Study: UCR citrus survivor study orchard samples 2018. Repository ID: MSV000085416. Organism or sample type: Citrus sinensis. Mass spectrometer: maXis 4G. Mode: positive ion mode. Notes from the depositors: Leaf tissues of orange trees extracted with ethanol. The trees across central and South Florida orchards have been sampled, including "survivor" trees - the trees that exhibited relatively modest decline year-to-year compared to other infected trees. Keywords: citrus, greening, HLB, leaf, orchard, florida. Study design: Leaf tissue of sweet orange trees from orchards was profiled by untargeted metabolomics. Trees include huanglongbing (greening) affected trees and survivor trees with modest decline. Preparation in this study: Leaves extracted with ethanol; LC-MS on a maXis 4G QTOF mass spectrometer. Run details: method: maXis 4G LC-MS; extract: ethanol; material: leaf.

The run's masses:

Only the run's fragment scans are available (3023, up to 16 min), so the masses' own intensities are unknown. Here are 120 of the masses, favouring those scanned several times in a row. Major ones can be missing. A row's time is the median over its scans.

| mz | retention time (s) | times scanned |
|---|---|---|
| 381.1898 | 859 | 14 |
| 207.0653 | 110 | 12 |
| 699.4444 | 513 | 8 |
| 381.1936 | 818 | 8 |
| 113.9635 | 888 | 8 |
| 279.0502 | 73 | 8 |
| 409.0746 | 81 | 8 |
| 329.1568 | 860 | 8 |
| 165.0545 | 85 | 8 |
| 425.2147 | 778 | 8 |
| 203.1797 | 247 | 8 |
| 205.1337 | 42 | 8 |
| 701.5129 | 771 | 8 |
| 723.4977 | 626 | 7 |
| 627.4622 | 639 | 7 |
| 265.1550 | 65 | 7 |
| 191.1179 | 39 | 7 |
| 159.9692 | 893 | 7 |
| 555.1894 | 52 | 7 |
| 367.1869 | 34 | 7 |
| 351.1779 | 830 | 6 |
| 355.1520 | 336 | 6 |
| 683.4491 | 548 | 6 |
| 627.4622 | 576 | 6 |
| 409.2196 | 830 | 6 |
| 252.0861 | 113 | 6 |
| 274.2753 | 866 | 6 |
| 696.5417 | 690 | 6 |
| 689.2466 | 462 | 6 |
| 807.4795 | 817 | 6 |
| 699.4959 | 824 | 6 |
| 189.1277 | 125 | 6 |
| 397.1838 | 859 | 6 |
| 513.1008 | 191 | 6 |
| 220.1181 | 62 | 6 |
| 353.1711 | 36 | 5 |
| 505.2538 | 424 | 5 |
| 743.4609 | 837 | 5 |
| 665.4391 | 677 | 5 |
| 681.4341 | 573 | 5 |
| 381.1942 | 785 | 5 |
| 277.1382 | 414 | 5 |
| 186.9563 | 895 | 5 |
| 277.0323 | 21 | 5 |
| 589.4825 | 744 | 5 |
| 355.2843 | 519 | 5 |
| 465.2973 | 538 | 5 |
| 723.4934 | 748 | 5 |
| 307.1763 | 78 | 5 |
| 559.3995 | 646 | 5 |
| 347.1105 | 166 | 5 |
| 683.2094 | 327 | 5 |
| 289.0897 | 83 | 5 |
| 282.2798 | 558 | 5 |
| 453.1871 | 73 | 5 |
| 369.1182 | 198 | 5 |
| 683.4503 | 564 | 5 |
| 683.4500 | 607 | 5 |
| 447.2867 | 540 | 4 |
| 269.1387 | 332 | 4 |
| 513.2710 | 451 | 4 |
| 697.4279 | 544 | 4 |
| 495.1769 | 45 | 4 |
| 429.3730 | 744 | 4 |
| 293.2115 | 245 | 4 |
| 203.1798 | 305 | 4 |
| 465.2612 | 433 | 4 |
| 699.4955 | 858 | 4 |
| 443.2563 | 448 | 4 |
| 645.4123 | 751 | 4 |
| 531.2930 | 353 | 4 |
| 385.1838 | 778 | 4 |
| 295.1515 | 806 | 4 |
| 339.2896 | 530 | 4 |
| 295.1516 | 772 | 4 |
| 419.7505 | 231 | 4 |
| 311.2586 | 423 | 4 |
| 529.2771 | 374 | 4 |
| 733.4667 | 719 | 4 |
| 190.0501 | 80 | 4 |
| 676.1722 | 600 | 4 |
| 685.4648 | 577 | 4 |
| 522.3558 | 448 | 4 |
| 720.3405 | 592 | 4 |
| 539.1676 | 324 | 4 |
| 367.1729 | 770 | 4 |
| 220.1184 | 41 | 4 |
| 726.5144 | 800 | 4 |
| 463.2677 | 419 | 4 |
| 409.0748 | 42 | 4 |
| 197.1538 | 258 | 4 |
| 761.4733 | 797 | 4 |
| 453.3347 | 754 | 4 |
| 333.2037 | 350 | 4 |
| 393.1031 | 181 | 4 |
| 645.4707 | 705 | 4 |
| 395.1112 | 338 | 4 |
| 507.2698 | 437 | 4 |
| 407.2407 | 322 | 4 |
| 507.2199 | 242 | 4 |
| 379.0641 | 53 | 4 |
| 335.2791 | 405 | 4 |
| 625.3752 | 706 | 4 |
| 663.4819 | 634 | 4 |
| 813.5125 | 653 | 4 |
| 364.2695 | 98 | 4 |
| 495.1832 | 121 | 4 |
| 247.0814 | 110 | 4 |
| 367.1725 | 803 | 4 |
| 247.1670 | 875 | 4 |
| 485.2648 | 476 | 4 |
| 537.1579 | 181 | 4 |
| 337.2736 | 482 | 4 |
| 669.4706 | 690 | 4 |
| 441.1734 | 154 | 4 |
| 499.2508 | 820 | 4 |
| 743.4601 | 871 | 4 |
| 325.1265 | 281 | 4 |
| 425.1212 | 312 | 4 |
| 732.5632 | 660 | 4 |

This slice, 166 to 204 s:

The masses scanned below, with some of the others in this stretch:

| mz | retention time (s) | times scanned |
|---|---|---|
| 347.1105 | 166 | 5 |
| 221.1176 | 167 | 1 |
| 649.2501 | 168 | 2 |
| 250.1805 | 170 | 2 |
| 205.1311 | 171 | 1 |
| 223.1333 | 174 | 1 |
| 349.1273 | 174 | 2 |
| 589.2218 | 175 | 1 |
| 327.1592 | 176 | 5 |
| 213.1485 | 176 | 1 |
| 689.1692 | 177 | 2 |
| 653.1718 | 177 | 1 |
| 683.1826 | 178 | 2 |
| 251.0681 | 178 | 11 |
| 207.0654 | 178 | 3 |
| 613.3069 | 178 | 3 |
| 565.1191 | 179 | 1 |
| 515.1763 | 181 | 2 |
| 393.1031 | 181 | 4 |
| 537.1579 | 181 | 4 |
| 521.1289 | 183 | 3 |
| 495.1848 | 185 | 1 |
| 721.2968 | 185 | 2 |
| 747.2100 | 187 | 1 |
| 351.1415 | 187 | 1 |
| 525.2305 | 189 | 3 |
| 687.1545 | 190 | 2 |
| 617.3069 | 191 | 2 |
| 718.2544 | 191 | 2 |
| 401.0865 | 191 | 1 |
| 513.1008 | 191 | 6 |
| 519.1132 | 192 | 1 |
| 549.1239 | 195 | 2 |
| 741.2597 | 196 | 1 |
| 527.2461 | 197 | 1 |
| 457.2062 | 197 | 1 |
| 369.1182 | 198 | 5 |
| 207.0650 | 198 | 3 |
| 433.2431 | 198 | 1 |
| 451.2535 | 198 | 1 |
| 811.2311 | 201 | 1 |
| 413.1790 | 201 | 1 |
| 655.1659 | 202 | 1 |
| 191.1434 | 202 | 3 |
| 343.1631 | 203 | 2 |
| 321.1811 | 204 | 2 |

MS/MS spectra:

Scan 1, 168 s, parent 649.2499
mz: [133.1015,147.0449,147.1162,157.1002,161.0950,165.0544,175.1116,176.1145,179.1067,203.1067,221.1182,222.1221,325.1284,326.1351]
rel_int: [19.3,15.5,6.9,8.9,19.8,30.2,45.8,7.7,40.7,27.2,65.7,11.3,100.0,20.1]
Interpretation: Composition C32H41O14+; not identified further. Confidence 0.91.
Peak formulas, by exact mass: 133.1015 C10H13+; 147.0449 C9H7O2+; 147.1162 C11H15+; 157.1002 C12H13+; 165.0544 C9H9O3+; 175.1116 C12H15O+; 179.1067 C11H15O2+; 203.1067 C13H15O2+; 325.1284 C16H21O7+; 326.1351 C16H22O7+•

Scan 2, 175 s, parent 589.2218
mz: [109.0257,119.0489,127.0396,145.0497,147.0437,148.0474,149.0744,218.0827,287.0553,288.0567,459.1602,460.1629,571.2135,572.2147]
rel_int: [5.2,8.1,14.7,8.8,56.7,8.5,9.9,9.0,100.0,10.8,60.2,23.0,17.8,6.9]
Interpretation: By mass alone: 145.0497 C6H9O4+, 127.0396 C6H7O3+.

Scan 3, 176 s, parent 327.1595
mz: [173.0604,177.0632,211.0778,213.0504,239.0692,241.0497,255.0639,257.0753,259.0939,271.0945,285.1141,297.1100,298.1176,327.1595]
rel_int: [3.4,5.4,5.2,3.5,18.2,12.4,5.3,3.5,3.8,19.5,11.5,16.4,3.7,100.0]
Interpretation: Composition C20H23O4+; not identified further. A better scan would help confirm this.

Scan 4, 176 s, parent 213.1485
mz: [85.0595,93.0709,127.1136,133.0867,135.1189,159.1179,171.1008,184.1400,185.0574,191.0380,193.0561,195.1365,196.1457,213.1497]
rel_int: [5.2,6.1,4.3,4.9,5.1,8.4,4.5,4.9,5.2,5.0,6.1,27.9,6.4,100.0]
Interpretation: Tentative composition C12H21O3+.

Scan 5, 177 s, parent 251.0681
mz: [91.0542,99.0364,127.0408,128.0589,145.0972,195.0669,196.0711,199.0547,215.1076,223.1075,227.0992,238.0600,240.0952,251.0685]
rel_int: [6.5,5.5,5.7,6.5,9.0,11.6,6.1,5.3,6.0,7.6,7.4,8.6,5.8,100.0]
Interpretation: By mass alone: 145.0972 C6H13N2O2+, 91.0542 C7H7+.

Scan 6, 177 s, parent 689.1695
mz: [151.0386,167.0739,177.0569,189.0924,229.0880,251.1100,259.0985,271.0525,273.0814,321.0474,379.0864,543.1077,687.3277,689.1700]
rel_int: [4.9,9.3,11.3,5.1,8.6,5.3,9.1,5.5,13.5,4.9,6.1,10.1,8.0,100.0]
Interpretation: Composition C30H34NaO17+; not identified further. A better scan would help confirm this.

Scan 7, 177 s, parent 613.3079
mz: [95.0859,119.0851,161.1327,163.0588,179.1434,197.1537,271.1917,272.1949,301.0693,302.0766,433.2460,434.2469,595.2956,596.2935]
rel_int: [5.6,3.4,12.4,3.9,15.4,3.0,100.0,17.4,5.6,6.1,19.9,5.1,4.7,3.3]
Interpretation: By mass alone: 161.1327 C12H17+, 95.0859 C7H11+.

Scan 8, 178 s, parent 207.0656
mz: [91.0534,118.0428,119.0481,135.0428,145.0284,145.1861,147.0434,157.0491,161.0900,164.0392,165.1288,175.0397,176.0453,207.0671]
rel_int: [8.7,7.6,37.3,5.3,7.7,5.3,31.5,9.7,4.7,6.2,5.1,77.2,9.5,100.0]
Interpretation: Precursor loses CH4O to 175.0397, C2H4O2 to 147.0434.

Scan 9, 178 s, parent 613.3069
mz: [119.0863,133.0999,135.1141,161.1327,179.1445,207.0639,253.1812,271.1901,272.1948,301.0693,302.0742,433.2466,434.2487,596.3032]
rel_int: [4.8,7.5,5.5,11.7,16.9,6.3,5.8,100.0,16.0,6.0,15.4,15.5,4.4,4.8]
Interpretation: Ion C27H49O15+, likely [M+H]+ of C27H48O15; structure open. Confidence 0.90.
Peak formulas, by exact mass: 119.0863 C9H11+; 161.1327 C12H17+; 271.1901 C15H27O4+; 301.0693 C16H13O6+

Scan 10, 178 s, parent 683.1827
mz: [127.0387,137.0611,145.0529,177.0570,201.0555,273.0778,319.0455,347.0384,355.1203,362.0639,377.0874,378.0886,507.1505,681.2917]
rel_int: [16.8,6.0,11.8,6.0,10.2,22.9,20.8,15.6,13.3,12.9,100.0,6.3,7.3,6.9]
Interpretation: Ion C30H35O18+, likely [M+H]+ of C30H34O18; structure open. Confidence 0.71.
Peak formulas, by exact mass: 127.0387 C6H7O3+; 319.0455 C15H11O8+; 347.0384 C16H11O9+; 362.0639 C17H14O9+•; 377.0874 C18H17O9+; 507.1505 C24H27O12+

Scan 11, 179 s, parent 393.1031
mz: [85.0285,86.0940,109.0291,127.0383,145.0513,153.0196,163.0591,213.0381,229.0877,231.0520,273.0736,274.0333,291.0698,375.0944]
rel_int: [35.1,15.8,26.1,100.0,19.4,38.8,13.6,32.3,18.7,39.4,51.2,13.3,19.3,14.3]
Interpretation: Tentative composition C15H21O12+. A better scan would help confirm this.

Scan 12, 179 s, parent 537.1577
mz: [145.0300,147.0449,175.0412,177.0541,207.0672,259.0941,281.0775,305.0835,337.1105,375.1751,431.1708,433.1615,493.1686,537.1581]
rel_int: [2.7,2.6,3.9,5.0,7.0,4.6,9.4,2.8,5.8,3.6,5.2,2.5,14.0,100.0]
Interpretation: Tentative composition C23H30NaO13+. A better scan would help confirm this.

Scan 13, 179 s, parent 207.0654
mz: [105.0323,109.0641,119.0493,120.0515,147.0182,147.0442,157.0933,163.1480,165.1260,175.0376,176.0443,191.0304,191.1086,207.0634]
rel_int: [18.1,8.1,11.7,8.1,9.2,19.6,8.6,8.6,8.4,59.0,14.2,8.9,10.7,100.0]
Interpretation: Precursor loses C2H4O2 to 147.0442.

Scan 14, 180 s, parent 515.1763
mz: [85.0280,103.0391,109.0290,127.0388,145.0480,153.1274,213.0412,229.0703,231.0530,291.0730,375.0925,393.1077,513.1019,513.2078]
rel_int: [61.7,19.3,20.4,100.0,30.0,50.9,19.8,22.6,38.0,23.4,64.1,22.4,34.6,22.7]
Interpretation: Ion C23H31O13+, likely [M+H]+ of C23H30O13; structure open. Confidence 0.74.
Peak formulas, by exact mass: 85.0280 C4H5O2+; 103.0391 C4H7O3+; 109.0290 C6H5O2+; 127.0388 C6H7O3+; 153.1274 C10H17O+; 229.0703 C10H13O6+; 375.0925 C15H19O11+

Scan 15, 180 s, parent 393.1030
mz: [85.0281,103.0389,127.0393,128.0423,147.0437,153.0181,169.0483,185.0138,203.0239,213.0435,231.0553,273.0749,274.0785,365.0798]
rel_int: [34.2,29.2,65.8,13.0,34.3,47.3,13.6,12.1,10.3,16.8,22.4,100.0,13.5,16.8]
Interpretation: Tentative composition C15H21O12+. A better scan would help confirm this.

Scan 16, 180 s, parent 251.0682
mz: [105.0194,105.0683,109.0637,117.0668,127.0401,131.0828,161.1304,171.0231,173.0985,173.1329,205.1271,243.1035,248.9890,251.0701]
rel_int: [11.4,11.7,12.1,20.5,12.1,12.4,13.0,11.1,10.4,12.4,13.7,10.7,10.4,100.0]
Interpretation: No annotation.

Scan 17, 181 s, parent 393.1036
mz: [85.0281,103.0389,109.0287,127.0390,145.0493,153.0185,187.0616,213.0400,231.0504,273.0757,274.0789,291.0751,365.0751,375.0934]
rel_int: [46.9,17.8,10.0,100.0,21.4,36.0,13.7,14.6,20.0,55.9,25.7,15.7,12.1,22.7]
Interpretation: Tentative composition C15H21O12+. A better scan would help confirm this. Confidence 0.81.
Peak formulas, by exact mass: 85.0281 C4H5O2+; 103.0389 C4H7O3+; 109.0287 C6H5O2+; 127.0390 C6H7O3+; 145.0493 C6H9O4+; 153.0185 C7H5O4+; 213.0400 C9H9O6+; 231.0504 C9H11O7+; 375.0934 C15H19O11+

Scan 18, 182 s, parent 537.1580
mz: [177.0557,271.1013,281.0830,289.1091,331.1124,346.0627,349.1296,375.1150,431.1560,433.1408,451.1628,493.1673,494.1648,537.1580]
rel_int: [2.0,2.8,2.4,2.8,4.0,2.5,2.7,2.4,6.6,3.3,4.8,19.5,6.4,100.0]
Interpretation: Comes out with scan 14, and the two masses fit one molecule, C23H30O13, as [M+H]+ there and [M+Na]+ here. The ion is then C23H30NaO13+.

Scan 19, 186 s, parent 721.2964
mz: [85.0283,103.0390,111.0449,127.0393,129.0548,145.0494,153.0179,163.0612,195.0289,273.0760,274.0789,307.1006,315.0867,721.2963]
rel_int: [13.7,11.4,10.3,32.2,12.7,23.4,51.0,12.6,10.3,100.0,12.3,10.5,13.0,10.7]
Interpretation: By mass alone: 145.0494 C6H9O4+, 129.0548 C6H9O3+, 127.0393 C6H7O3+, 103.0390 C4H7O3+, 85.0283 C4H5O2+.

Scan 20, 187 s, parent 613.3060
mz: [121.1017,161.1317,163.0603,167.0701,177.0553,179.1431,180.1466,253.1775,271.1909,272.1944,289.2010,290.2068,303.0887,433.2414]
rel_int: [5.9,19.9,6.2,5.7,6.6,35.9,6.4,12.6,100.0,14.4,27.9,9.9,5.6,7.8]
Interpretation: Ion C27H49O15+, likely [M+H]+ of C27H48O15; structure open. Confidence 0.90.
Peak formulas, by exact mass: 121.1017 C9H13+; 161.1317 C12H17+; 163.0603 C6H11O5+; 167.0701 C9H11O3+; 177.0553 C10H9O3+; 179.1431 C12H19O+; 271.1909 C15H27O4+; 289.2010 C15H29O5+; 433.2414 C21H37O9+

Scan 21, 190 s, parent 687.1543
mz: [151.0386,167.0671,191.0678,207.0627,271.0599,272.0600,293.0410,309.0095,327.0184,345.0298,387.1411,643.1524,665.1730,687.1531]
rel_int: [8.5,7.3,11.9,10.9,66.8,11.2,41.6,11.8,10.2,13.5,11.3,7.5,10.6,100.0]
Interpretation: Tentative composition C30H32NaO17+. Confidence 0.57.
Peak formulas, by exact mass: 151.0386 C8H7O3+; 167.0671 C7H12NaO3+; 191.0678 C9H12NaO3+; 207.0627 C9H12NaO4+; 271.0599 C15H11O5+; 293.0410 C15H10NaO5+; 309.0095 C9H9O12+; 327.0184 C9H11O13+; 387.1411 C19H24NaO7+; 687.1531 C30H32NaO17+ precursor

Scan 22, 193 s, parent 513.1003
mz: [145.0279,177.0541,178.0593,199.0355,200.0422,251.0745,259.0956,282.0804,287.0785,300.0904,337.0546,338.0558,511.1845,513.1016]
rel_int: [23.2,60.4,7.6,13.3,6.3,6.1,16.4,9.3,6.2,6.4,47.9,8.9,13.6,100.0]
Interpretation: Ion C23H22NaO12+, likely [M+Na]+ of C23H22O12; structure open. Confidence 0.93.
Peak formulas, by exact mass: 145.0279 C9H5O2+; 177.0541 C10H9O3+; 199.0355 C10H8NaO3+; 259.0956 C15H15O4+; 337.0546 C15H13O9+; 513.1016 C23H22NaO12+ precursor

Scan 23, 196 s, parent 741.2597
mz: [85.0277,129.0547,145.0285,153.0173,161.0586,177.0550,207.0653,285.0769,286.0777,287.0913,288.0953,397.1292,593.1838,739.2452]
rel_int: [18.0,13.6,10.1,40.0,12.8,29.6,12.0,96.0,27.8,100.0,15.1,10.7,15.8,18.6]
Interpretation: Ion C34H45O18+, likely [M+H]+ of C34H44O18; structure open. Confidence 0.98.
Peak formulas, by exact mass: 85.0277 C4H5O2+; 129.0547 C6H9O3+; 145.0285 C9H5O2+; 153.0173 C7H5O4+; 177.0550 C10H9O3+; 207.0653 C11H11O4+; 287.0913 C16H15O5+; 397.1292 C22H21O7+; 593.1838 C28H33O14+

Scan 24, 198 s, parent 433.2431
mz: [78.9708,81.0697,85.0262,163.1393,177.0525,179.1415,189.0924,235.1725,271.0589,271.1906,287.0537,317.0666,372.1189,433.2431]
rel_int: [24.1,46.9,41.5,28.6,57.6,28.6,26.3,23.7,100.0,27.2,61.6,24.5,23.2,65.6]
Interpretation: Tentative composition C21H37O9+. This ion alone may not settle the call. Much of the strong signal is not assigned to this ion.

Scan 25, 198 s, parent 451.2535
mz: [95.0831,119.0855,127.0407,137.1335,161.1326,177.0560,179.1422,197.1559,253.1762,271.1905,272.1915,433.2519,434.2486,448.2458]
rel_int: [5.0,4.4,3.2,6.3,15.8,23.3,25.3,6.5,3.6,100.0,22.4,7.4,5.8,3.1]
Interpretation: Ion C21H39O10+, likely [M+H]+ of C21H38O10; structure open. Confidence 0.82.
Peak formulas, by exact mass: 119.0855 C9H11+; 161.1326 C12H17+; 179.1422 C12H19O+; 271.1905 C15H27O4+
Candidates for C21H38O10 [M+H]+, with the chance of each: Atractyloside B, CC(C)(OC1OC(CO)C(O)C(O)C1O)C1CCC(O)(CO)C2CC(O)C(C)(O)C2C1 (32%); something else (68%)

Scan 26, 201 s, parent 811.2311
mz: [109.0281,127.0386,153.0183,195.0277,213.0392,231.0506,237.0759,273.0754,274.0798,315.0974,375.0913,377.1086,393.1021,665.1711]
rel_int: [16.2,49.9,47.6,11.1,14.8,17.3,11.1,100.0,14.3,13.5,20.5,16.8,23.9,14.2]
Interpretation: Ion C36H43O21+, likely [M+H]+ of C36H42O21; structure open. Confidence 0.81.
Peak formulas, by exact mass: 109.0281 C6H5O2+; 127.0386 C6H7O3+; 153.0183 C7H5O4+; 213.0392 C9H9O6+; 231.0506 C9H11O7+; 237.0759 C12H13O5+; 273.0754 C15H13O5+; 375.0913 C15H19O11+; 377.1086 C15H21O11+; 393.1021 C15H21O12+; 665.1711 C30H33O17+

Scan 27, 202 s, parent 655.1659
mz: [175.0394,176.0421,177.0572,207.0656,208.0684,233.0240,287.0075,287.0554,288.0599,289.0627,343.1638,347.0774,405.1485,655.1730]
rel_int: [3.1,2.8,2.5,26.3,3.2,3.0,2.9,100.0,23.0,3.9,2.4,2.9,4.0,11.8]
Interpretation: Ion C32H31O15+, likely [M+H]+ of C32H30O15; structure open. Confidence 0.92.
Peak formulas, by exact mass: 207.0656 C11H11O4+; 287.0554 C15H11O6+; 655.1730 C32H31O15+ precursor
Candidates for C32H30O15 [M+H]+, with the chance of each: COc1cc(C=CC(=O)OCC2OC(Oc3cc(O)c4c(=O)cc(-c5ccc(O)c(O)c5)oc4c3)C(O)C(O)C2O)cc(OC)c1O (in silico) (14%); COc1cc(C=CC(=O)OC2C(CO)OC(Oc3cc4c(O)cc(=O)cc-4oc3-c3ccc(O)c(O)c3)C(O)C2O)cc(OC)c1O (5%); COc1cc(C=CC(=O)OCC2OC(Oc3cc4c(=O)cc(O)cc-4oc3-c3ccc(O)c(O)c3)C(O)C(O)C2O)cc(OC)c1O (in silico) (5%); COc1cc(C=CC(=O)OCC2OC(Oc3cc4oc(-c5ccc(O)cc5)cc(=O)c4c(O)c3O)C(O)C(O)C2O)cc(OC)c1O (in silico) (3%); something else (73%)

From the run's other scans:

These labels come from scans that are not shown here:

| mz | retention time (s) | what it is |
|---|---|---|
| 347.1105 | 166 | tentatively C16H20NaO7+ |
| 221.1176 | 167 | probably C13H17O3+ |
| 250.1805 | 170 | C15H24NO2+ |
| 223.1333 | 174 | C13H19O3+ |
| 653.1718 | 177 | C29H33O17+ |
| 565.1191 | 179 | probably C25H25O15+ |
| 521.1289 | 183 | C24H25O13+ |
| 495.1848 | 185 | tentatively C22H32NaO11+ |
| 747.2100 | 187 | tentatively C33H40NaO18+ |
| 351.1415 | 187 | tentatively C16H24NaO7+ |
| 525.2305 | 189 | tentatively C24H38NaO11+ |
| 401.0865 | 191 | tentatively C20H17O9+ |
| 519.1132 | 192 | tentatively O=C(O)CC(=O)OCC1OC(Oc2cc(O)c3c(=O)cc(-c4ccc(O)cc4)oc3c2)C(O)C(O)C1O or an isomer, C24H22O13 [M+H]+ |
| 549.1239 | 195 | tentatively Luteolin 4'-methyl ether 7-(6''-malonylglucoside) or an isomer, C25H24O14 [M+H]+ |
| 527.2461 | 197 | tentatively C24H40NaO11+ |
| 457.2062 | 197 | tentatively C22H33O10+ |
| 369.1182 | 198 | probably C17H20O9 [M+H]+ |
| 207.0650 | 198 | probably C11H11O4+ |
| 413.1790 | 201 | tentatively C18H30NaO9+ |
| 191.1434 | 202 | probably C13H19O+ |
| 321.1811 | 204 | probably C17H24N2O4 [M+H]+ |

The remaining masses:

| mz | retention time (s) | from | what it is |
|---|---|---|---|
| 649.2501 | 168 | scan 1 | C32H41O14+ |
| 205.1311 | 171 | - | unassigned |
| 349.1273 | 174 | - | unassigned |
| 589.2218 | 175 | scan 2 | unassigned |
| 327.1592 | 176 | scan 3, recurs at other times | probably C20H23O4+ (perhaps background, or a peak's tail) |
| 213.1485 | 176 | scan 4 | tentatively C12H21O3+ |
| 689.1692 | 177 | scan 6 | probably C30H34NaO17+ |
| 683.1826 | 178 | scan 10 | probably C30H34O18 [M+H]+ |
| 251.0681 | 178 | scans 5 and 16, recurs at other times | unassigned (perhaps background, or a peak's tail) |
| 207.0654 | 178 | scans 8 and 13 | unassigned |
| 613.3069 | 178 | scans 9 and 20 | probably C27H48O15 [M+H]+ |
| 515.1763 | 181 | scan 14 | probably C23H30O13 [M+H]+ |
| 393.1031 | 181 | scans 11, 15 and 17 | tentatively C15H21O12+ |
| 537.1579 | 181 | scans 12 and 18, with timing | probably [M+Na]+ of the molecule that gives 515.1763 (C23H30O13) |
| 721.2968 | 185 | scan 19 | unassigned |
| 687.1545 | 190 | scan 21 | tentatively C30H32NaO17+ |
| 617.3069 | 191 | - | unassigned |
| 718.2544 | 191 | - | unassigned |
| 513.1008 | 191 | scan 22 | probably C23H22O12 [M+Na]+ |
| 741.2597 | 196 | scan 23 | probably C34H44O18 [M+H]+ |
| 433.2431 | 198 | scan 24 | tentatively C21H37O9+ (the spectrum may be mixed) |
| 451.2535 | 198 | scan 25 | probably C21H38O10 [M+H]+ |
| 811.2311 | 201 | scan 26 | probably C36H42O21 [M+H]+ |
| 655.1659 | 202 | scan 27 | probably C32H30O15 [M+H]+ |
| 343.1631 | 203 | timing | probably [M+Na]+ of the molecule that gives 321.1811 (C17H24N2O4) |

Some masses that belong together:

- At 181 s, 2 masses probably come from one molecule, C23H30O13: 515.1763 [M+H]+ and 537.1579 [M+Na]+.
- At 204 s, 2 masses probably come from one molecule, C17H24N2O4: 321.1811 [M+H]+ and 343.1631 [M+Na]+.